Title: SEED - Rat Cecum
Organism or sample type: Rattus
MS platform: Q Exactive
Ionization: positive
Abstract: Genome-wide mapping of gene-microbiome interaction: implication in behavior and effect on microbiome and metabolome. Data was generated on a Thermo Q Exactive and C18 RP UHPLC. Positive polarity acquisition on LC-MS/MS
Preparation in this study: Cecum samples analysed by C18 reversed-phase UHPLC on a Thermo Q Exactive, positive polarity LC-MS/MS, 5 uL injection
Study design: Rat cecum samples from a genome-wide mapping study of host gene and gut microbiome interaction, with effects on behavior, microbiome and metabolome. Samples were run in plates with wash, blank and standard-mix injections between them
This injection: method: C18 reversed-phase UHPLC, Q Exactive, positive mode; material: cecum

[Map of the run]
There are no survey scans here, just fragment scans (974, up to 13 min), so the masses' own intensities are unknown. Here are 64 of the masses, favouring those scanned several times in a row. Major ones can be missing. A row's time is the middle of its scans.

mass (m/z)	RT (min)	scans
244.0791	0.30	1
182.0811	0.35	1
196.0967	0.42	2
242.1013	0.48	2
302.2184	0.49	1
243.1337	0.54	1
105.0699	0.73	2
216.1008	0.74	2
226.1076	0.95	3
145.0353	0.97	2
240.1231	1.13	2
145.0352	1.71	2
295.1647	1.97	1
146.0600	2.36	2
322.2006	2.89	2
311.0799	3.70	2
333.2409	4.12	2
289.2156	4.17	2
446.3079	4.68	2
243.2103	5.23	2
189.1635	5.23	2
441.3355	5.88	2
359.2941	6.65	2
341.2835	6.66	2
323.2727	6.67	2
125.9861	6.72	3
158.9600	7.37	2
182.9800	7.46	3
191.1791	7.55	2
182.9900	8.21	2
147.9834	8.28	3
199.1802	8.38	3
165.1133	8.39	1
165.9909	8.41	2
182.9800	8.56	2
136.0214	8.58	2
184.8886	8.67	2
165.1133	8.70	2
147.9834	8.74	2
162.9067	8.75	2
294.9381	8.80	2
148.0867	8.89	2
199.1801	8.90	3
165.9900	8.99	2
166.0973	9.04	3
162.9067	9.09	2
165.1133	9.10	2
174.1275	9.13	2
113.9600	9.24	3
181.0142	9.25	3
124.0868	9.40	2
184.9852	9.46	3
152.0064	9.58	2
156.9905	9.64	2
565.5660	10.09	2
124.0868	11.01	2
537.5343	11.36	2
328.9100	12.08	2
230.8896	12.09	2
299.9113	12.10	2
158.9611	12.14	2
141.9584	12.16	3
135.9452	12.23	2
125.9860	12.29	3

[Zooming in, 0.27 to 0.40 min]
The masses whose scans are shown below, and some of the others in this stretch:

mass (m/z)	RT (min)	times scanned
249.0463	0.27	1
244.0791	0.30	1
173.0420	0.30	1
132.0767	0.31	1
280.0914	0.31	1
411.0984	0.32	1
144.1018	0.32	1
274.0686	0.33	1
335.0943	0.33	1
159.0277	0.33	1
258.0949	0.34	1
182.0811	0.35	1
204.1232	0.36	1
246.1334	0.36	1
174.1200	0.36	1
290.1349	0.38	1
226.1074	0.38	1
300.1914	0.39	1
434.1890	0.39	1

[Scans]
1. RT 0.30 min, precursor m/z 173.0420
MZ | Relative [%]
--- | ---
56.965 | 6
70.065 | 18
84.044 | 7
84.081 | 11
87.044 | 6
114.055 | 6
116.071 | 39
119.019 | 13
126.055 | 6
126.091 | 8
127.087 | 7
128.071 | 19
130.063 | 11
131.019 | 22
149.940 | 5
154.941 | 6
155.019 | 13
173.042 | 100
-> By mass alone: 87.044 C4H7O2+.

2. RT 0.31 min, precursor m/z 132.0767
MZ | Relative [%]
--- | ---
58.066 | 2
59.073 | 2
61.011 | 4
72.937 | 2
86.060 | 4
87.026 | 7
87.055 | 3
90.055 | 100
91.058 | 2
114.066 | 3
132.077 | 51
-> [M+H]+ of C4H9N3O2, probably Creatine, CN(CC(=O)O)C(=N)N. Estimated probability 0.83. Likely class: Carboxylic acids and derivatives.
Peak formulas, by exact mass:
132.077 = C4H10N3O2+ precursor
90.055 = C3H8NO2+ (CH2N2 lost)
Candidates for C4H9N3O2 [M+H]+, with the chance of each:
Creatine, CN(CC(=O)O)C(=N)N 0.83
something else 0.17

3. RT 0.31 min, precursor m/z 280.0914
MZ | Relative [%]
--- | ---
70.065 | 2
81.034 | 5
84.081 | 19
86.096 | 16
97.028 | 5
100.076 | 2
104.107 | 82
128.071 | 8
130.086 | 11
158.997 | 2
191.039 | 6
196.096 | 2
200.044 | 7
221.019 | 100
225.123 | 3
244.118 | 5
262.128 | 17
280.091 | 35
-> [M+Na]+ of C8H20NO6P, probably Glycero-3-phosphocholine, C[N+](C)(C)CCOP(=O)([O-])OCC(O)CO. Estimated probability 0.82. Likely class: Glycerophospholipids.
Peak formulas, by exact mass:
280.091 = C8H20NNaO6P+ precursor
221.019 = C5H11NaO6P+ (C3H9N lost)
130.086 = C6H12NO2+
128.071 = C6H10NO2+
104.107 = C5H14NO+ choline
97.028 = C5H5O2+
86.096 = C5H12N+ (C3H8NaO6P lost)
84.081 = C5H10N+
81.034 = C5H5O+
Candidates for C8H20NO6P [M+Na]+, with the chance of each:
Glycero-3-phosphocholine, C[N+](C)(C)CCOP(=O)([O-])OCC(O)CO 0.82
something else 0.18

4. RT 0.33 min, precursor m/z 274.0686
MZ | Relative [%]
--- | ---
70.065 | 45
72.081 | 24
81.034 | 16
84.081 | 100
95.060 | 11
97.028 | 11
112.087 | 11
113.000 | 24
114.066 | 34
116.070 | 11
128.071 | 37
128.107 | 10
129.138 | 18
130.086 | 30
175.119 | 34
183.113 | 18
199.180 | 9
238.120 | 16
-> [M+K]+ of C9H17NO6; a weak lead is Methyl 2-acetamido-2-deoxy-glucopyranoside, COC1OC(CO)C(O)C(O)C1NC(C)=O or something close to it. This ion alone may not settle the call. Estimated probability 0.56.
Peak formulas, by exact mass:
130.086 = C6H12NO2+ (C3H5KO4 lost)
128.107 = C7H14NO+ (C2H3KO5 lost)
128.071 = C6H10NO2+ (C3H7KO4 lost)
113.000 = C3H6KO2+ (C6H11NO4 lost)
97.028 = C5H5O2+
84.081 = C5H10N+ (C4H7KO6 lost)
81.034 = C5H5O+
72.081 = C4H10N+
70.065 = C4H8N+

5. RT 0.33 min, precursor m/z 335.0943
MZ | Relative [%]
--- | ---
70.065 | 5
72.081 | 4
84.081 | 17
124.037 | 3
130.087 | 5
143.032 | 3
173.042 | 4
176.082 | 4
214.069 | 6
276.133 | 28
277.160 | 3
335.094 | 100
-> Losses from the precursor: C6H10O5 to 173.042. By mass alone: 84.081 C5H10N+, 72.081 C4H10N+, 70.065 C4H8N+. Possible markers: 84.081 (lysine or pipecolate immonium), 70.065 (proline immonium).

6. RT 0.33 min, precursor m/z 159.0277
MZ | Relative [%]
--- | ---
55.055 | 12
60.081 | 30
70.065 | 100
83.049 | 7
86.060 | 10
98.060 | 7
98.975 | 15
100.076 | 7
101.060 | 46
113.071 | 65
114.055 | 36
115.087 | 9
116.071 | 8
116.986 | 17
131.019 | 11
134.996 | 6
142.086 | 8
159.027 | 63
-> Best ion formula, uncertain: C5H4N4NaO+. Possibly formed in the source. Some main peaks are unassigned, so the spectrum may be mixed.

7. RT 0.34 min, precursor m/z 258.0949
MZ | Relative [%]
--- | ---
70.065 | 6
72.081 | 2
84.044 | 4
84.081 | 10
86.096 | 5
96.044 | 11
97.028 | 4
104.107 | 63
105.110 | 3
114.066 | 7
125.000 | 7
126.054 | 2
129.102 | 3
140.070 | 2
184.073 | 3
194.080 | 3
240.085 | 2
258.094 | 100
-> Comes out with scan 4, and together they fit one molecule, C9H17NO6, as [M+K]+ there and [M+Na]+ here. [M+Na]+ of C9H17NO6; a weak lead is Methyl 2-acetamido-2-deoxy-glucopyranoside, COC1OC(CO)C(O)C(O)C1NC(C)=O or something close to it. Estimated probability 0.62. Likely class: Organooxygen compounds. This ion alone may not settle the call.
Peak formulas, by exact mass:
258.094 = C9H17NNaO6+ precursor
194.080 = C8H13NNaO3+ (CH2O2 + H2O lost)
104.107 = C5H14NO+ (C4H3NaO5 lost)
97.028 = C5H5O2+
96.044 = C5H6NO+
86.096 = C5H12N+ (C4H5NaO6 lost)
84.081 = C5H10N+ (C4H7NaO6 lost)
84.044 = C4H6NO+ (C5H11NaO5 lost)
70.065 = C4H8N+ (C5H9NaO6 lost)

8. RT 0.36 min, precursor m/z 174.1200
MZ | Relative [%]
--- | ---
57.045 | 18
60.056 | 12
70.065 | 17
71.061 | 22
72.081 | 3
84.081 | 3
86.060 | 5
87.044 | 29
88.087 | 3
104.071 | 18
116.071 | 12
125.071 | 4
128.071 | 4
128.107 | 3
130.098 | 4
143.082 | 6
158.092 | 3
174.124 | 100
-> Not annotated.

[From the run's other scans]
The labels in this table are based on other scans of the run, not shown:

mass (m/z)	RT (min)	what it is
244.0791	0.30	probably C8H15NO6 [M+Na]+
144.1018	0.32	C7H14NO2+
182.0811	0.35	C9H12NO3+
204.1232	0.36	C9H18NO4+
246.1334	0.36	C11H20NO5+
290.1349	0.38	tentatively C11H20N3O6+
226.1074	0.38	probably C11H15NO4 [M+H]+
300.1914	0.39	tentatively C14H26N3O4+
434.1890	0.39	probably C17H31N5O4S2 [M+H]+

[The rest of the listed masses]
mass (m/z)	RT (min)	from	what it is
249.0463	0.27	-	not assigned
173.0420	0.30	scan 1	not assigned
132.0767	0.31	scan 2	likely Creatine, C4H9N3O2 [M+H]+
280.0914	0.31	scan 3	likely Glycero-3-phosphocholine, C8H20NO6P [M+Na]+
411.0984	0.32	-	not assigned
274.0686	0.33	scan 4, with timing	probably [M+K]+ of the molecule that gives 258.0949 (tentatively Methyl 2-acetamido-2-deoxy-glucopyranoside or an isomer)
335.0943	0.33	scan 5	not assigned
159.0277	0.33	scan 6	tentatively C5H4N4NaO+ (the spectrum may be mixed)
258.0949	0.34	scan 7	tentatively Methyl 2-acetamido-2-deoxy-glucopyranoside or an isomer, C9H17NO6 [M+Na]+
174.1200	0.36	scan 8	not assigned

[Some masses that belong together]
- At 0.34 min, 2 masses probably come from one molecule, tentatively Methyl 2-acetamido-2-deoxy-glucopyranoside or an isomer (C9H17NO6): 258.0949 [M+Na]+ and 274.0686 [M+K]+.